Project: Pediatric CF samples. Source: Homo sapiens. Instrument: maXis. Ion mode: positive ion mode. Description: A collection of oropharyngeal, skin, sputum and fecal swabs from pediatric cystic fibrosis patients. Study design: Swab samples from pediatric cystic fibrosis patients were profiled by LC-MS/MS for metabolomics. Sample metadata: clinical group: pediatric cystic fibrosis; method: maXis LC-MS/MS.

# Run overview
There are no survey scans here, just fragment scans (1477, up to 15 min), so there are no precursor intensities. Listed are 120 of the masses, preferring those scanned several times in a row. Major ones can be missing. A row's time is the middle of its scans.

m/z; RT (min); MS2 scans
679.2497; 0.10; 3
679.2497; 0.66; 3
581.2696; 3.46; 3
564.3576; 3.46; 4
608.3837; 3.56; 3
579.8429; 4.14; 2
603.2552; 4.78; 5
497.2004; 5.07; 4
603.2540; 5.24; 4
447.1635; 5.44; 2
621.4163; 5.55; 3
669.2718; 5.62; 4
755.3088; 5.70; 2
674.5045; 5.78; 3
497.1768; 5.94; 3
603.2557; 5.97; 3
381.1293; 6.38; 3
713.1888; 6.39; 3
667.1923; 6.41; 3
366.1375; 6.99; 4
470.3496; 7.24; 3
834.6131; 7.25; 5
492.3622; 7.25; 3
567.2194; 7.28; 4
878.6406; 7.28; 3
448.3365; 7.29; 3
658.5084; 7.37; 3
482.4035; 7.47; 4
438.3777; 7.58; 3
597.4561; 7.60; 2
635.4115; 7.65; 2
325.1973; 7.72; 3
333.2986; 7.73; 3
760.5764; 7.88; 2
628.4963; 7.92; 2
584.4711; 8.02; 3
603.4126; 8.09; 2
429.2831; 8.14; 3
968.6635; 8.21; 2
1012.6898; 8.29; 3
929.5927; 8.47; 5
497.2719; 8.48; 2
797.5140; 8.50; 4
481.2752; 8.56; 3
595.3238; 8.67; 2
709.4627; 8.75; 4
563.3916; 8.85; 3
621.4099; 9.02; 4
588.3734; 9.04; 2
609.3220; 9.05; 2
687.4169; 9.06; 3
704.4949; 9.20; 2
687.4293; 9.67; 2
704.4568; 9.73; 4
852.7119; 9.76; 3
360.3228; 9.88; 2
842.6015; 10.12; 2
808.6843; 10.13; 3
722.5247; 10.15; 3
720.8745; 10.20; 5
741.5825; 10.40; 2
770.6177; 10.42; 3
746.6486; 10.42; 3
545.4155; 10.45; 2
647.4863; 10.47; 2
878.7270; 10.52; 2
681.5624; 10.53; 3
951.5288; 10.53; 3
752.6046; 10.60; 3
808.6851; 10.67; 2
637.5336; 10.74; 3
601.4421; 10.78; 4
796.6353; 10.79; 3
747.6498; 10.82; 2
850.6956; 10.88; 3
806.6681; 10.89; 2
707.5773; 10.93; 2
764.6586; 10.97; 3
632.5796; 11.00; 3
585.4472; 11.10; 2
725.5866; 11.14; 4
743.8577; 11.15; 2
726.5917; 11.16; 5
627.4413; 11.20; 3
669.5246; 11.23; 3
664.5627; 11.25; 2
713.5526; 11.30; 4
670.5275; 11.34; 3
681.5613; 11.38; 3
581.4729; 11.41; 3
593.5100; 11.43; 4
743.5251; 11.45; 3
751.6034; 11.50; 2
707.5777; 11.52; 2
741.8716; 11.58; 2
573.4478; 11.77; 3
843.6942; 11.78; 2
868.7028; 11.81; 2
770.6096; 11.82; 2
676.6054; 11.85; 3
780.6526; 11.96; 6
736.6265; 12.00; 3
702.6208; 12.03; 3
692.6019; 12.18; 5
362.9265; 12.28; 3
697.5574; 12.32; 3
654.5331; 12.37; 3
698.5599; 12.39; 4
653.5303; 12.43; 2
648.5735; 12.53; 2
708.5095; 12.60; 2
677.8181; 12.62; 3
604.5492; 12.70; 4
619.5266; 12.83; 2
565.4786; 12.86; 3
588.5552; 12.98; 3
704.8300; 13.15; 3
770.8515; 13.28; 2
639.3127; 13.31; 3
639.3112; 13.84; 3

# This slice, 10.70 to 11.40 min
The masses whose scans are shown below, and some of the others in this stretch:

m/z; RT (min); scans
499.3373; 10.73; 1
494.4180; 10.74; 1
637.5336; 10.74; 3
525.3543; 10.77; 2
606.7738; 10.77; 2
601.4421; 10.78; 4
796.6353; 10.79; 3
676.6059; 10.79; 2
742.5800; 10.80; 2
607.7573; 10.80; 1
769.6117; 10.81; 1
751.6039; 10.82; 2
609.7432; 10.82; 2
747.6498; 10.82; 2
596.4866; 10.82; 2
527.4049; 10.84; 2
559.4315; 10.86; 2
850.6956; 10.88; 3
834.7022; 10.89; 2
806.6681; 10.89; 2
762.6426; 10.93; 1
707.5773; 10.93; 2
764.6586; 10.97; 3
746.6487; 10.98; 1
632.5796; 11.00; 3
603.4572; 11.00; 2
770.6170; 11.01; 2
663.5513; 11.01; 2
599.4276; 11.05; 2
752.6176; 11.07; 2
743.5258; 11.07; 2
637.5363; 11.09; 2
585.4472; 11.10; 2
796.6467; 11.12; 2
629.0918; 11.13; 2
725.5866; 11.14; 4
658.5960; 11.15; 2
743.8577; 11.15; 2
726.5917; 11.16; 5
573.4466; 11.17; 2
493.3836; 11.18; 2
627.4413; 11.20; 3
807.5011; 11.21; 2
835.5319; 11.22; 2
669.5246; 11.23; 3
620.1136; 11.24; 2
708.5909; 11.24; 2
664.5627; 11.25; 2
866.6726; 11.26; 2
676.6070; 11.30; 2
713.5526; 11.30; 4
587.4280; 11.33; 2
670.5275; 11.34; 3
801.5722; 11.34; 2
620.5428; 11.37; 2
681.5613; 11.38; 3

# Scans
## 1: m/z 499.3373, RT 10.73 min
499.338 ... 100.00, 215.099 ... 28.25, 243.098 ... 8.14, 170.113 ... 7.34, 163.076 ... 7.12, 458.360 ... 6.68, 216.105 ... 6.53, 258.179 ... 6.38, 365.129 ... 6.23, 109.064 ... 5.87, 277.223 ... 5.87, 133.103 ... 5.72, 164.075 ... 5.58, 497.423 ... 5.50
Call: Best ion formula, uncertain: C29H48NaO5+. This ion alone may not settle the call.

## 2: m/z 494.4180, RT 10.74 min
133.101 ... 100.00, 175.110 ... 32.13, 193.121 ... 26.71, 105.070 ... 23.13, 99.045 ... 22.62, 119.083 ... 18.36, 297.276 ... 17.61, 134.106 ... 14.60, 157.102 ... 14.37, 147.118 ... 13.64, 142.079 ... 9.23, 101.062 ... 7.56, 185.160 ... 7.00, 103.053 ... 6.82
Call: Best ion formula, uncertain: C30H56NO4+. A better scan would help confirm this.
Fragment ions:
  99.045: C5H7O2+
  103.053: C8H7+
  105.070: C8H9+
  133.101: C10H13+
  157.102: C12H13+
  175.110: C12H15O+
  297.276: C19H37O2+
Ranked candidates for C30H52O4 [M+NH4]+:
  MOGROL, CC(CCC(O)C(C)(C)O)C1CCC2(C)C3CC=C4C(CCC(O)C4(C)C)C3(C)C(O)CC12C: 0.12
  other: 0.88

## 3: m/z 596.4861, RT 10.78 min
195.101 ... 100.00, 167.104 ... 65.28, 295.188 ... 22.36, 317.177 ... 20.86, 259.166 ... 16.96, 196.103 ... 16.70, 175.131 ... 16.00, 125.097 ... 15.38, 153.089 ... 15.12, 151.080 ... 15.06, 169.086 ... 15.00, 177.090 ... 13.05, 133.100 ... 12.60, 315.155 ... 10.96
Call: Composition C35H66NO6+; not identified further. A better scan would help confirm this.

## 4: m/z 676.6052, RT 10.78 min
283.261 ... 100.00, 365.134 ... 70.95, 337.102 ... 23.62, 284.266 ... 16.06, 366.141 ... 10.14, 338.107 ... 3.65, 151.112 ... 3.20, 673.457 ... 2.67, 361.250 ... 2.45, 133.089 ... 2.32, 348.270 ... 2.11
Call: [M+NH4]+ of C39H78O7; probably CCCCCCCCCCCCCCCC(=O)OCCOCCOCCOCCOCCOCCCCCCCCCCCCC or a near isomer.

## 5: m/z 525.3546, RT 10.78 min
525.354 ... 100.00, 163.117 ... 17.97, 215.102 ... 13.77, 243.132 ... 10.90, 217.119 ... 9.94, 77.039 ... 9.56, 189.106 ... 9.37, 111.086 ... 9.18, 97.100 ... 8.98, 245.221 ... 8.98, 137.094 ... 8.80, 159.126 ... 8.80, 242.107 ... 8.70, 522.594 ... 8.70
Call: Best ion formula, uncertain: C31H50NaO5+. A better scan would help confirm this.

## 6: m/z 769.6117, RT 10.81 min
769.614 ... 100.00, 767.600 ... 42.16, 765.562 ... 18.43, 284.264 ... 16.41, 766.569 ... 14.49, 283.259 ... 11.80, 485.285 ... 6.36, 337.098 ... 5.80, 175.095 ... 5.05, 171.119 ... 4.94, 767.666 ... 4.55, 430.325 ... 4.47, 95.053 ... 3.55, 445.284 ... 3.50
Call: Best ion formula, uncertain: C43H86NaO9+. This ion alone may not settle the call.

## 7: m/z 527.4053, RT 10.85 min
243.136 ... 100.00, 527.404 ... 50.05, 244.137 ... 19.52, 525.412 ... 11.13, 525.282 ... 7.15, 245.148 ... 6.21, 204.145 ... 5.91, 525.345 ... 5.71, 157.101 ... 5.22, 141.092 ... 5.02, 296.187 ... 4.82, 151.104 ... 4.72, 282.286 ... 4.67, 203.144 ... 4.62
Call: Best ion formula, uncertain: C32H56NaO4+. This ion alone may not settle the call.
Fragment ions:
  157.101: C12H13+
  243.136: C14H20NaO2+
  527.404: precursor

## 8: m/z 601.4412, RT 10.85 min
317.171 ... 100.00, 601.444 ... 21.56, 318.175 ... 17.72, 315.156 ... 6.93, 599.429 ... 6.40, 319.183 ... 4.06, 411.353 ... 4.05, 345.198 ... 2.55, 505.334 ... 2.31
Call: Best ion formula, uncertain: C37H61O6+. A better scan would help confirm this. Much of the strong signal is not assigned to this ion.

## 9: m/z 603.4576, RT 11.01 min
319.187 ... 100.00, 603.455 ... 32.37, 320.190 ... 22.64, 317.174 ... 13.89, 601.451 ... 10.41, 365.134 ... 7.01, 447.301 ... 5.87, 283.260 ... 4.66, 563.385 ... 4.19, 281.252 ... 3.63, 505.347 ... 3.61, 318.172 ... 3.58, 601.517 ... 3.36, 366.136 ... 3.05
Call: Best ion formula, uncertain: C35H64NaO6+.
Fragment ions:
  319.187: C17H28NaO4+
  603.455: precursor
Ranked candidates for C35H64O6 [M+Na]+:
  Longifolicin, CCCCCCCCCCCCCCC(O)C1CCC(C(O)CCC(O)CCCCCCCC2=CC(C)OC2=O)O1: 0.04
  Murisolin, CCCCCCCCCCCCC(O)C1CCC(C(O)CCCCCCCCCCC(O)CC2=CC(C)OC2=O)O1: 0.04
  Corossoline, CCCCCCCCCCCCC(O)C1CCC(C(O)CCCCC(O)CCCCCCCC2=CC(C)OC2=O)O1: 0.03
  other: 0.89

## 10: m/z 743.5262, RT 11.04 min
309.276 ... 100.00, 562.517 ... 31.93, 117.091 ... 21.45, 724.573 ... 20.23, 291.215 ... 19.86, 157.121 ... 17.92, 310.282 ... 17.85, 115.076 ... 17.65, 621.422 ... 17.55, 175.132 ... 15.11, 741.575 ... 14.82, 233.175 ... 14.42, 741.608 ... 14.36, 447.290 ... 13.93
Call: Small ions: 117.091 C6H13O2+, 115.076 C6H11O2+.

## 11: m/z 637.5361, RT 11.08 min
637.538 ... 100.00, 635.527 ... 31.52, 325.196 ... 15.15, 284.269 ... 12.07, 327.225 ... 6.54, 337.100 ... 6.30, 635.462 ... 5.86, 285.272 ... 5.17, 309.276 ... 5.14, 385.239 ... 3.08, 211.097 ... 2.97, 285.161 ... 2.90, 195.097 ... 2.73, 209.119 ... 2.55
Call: Best ion formula, uncertain: C39H73O6+. A better scan would help confirm this.

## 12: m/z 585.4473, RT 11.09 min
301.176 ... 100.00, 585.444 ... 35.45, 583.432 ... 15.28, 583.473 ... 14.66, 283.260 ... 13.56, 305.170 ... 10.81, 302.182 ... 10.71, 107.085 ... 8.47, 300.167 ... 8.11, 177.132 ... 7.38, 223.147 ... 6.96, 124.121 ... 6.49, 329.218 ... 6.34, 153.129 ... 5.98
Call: Best ion formula, uncertain: C37H61O5+. A better scan would help confirm this. Much of the strong signal is not assigned to this ion.

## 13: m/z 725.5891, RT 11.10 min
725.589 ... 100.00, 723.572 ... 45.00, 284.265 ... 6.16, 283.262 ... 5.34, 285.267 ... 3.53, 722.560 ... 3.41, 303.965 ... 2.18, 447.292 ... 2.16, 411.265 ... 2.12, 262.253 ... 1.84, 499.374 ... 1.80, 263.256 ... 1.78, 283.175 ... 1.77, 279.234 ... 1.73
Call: Best ion formula, uncertain: C41H82NaO8+. This ion alone may not settle the call.

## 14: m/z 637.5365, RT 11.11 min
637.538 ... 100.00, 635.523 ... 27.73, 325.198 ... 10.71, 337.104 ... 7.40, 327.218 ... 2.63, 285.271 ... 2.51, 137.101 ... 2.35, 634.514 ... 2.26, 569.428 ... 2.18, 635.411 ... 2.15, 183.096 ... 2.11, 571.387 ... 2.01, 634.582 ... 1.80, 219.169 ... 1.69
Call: Best ion formula, uncertain: C39H73O6+. A better scan would help confirm this.

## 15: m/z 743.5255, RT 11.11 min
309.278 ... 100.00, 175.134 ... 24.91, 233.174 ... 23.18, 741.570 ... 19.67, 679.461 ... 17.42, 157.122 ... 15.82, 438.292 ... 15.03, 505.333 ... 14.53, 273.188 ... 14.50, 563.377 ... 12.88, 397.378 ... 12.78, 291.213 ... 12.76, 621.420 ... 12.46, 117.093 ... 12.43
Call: Small ions: 157.122 C9H17O2+.

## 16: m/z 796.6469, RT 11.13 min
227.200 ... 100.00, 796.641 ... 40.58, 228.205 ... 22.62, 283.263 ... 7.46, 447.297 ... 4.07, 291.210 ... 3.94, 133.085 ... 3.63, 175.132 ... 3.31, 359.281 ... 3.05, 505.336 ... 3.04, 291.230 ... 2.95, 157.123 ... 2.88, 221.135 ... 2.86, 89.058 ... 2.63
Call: [M+NH4]+ of C43H86O11; a weak lead is CCCCCCCCCCCCCOCCOCCOCCOCCOCCOCCOCCOCCOCCOC(=O)CCCCCCCCCCC or something close to it.
Fragment ions:
  227.200: C14H27O2+
  283.263: C18H35O2+
  796.641: precursor

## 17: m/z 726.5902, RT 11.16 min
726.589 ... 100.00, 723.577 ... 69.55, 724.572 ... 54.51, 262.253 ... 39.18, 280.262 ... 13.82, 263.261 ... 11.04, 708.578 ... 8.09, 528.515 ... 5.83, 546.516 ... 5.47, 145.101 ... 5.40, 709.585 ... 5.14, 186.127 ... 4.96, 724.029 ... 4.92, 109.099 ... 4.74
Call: Mass differences fit H2O to 708.578. Small ions: 145.101 C11H13+.

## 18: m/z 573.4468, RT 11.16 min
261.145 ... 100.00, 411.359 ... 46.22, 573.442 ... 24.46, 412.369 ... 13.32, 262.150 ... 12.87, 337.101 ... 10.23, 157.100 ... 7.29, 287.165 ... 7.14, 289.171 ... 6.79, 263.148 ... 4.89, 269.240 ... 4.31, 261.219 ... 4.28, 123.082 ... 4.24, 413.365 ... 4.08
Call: Best ion formula, uncertain: C36H61O5+. A better scan would help confirm this. Much of the strong signal is not assigned to this ion.

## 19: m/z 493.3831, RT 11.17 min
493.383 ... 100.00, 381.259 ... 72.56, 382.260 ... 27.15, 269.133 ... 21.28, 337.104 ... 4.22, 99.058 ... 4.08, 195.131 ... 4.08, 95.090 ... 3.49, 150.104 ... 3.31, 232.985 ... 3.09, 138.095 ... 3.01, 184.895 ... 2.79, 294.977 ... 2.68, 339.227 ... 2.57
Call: Likely formula C28H54O5 ([M+Na]+, ion C28H54NaO5+). A better scan would help confirm this.
Fragment ions:
  381.259: C20H38NaO5+
  493.383: precursor

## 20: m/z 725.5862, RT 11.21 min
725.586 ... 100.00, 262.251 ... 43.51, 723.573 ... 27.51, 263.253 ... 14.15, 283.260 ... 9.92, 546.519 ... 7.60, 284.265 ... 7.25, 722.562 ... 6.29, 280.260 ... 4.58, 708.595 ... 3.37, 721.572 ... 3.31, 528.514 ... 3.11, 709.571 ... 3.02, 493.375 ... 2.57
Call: Best ion formula, uncertain: C41H82NaO8+. This ion alone may not settle the call.

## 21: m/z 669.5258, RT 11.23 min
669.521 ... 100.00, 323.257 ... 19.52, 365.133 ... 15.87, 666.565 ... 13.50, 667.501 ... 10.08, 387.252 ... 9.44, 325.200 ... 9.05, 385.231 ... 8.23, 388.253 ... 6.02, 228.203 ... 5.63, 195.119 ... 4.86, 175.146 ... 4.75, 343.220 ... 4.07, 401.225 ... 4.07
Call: No confident match or formula.

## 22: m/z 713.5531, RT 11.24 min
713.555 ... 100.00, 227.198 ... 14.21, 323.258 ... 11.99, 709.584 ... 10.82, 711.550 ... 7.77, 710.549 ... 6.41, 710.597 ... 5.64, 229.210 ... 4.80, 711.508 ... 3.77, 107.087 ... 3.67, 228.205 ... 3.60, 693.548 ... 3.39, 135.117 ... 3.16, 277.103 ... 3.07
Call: Mass differences fit HF to 693.548. Small ions: 135.117 C10H15+.

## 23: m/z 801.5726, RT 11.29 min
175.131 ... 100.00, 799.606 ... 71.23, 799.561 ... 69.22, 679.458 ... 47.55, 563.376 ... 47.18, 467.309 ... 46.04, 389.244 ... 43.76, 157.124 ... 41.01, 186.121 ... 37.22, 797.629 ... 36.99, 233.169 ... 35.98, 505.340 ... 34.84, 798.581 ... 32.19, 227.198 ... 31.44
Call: No annotation.

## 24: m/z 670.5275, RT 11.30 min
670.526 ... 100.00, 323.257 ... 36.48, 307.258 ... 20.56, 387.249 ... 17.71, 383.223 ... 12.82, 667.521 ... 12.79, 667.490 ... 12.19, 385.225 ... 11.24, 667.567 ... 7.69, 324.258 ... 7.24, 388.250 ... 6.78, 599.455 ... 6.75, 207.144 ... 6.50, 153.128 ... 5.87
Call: Small ions: 153.128 C10H17O+.

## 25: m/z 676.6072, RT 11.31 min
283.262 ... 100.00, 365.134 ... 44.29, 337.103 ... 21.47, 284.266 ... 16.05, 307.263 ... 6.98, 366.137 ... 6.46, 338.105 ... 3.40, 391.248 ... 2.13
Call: [M+NH4]+ of C39H78O7; probably CCCCCCCCCCCCCCCC(=O)OCCOCCOCCOCCOCCOCCCCCCCCCCCCC or a near isomer.
Fragment ions:
  283.262: C18H35O2+
  307.263: C20H35O2+

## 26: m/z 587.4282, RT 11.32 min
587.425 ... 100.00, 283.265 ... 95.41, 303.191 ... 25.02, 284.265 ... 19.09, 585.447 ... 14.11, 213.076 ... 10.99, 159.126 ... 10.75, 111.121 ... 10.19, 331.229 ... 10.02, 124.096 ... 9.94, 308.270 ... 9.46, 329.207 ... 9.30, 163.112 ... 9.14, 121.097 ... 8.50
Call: Small ions: 121.097 C4H13N2O2+.

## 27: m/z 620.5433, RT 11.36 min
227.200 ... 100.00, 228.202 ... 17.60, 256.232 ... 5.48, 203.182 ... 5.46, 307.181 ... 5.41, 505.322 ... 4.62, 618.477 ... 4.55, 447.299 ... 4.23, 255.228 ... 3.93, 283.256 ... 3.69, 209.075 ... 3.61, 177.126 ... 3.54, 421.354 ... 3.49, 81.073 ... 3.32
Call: [M+NH4]+ of C35H70O7; a weak lead is CCCCCCCCCCCCCOCCOCCOCCOCCOCCOC(=O)CCCCCCCCCCC or something close to it. A better scan would help confirm this.
Fragment ions:
  227.200: C14H27O2+

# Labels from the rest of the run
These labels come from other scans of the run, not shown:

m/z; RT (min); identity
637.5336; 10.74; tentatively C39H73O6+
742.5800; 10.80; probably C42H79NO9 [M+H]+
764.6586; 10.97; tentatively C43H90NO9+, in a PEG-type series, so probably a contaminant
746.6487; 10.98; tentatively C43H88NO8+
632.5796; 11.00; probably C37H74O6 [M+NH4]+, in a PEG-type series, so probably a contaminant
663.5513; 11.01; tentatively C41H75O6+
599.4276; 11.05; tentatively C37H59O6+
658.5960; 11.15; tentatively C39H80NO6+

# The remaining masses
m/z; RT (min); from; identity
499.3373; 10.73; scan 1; tentatively C29H48NaO5+
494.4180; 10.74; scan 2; tentatively C30H56NO4+
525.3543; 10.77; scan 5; tentatively C31H50NaO5+
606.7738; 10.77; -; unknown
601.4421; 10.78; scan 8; tentatively C37H61O6+ (the spectrum may be mixed)
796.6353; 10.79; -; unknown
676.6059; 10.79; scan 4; likely CCCCCCCCCCCCCCCC(=O)OCCOCCOCCOCCOCCOCCCCCCCCCCCCC or an isomer, C39H78O7 [M+NH4]+, usually a lab contaminant
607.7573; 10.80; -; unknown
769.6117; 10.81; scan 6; tentatively C43H86NaO9+
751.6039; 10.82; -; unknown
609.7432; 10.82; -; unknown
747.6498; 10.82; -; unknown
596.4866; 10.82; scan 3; probably C35H66NO6+
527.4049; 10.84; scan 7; tentatively C32H56NaO4+
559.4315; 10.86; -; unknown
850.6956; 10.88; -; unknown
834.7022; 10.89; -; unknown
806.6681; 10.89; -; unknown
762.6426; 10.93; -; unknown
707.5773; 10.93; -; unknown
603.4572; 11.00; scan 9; tentatively C35H64NaO6+
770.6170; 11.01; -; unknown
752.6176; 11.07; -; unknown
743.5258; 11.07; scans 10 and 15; unknown
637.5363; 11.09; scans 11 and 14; tentatively C39H73O6+
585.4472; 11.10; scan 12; tentatively C37H61O5+ (the spectrum may be mixed)
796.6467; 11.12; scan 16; tentatively CCCCCCCCCCCCCOCCOCCOCCOCCOCCOCCOCCOCCOCCOC(=O)CCCCCCCCCCC or an isomer, C43H86O11 [M+NH4]+, usually a lab contaminant
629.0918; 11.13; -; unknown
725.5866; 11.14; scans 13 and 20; tentatively C41H82NaO8+
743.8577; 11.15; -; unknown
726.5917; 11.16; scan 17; unknown
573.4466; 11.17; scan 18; tentatively C36H61O5+ (the spectrum may be mixed)
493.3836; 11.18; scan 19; probably C28H54O5 [M+Na]+
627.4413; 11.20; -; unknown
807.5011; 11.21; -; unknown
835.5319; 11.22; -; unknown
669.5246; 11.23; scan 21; unknown
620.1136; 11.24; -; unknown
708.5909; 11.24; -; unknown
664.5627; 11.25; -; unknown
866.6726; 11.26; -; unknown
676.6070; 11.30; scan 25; likely CCCCCCCCCCCCCCCC(=O)OCCOCCOCCOCCOCCOCCCCCCCCCCCCC or an isomer, C39H78O7 [M+NH4]+, usually a lab contaminant
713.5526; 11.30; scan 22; unknown
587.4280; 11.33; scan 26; unknown
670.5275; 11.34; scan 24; unknown
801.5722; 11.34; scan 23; unknown
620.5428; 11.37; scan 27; tentatively CCCCCCCCCCCCCOCCOCCOCCOCCOCCOC(=O)CCCCCCCCCCC or an isomer, C35H70O7 [M+NH4]+, usually a lab contaminant
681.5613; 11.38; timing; probably [M+Na]+ of the molecule that gives 676.6070 (C39H78O7), usually a lab contaminant

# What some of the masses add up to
- At 11.30 min, 2 masses probably come from one molecule, likely CCCCCCCCCCCCCCCC(=O)OCCOCCOCCOCCOCCOCCCCCCCCCCCCC or an isomer (C39H78O7), usually a lab contaminant: 676.6070 [M+NH4]+ and 681.5613 [M+Na]+.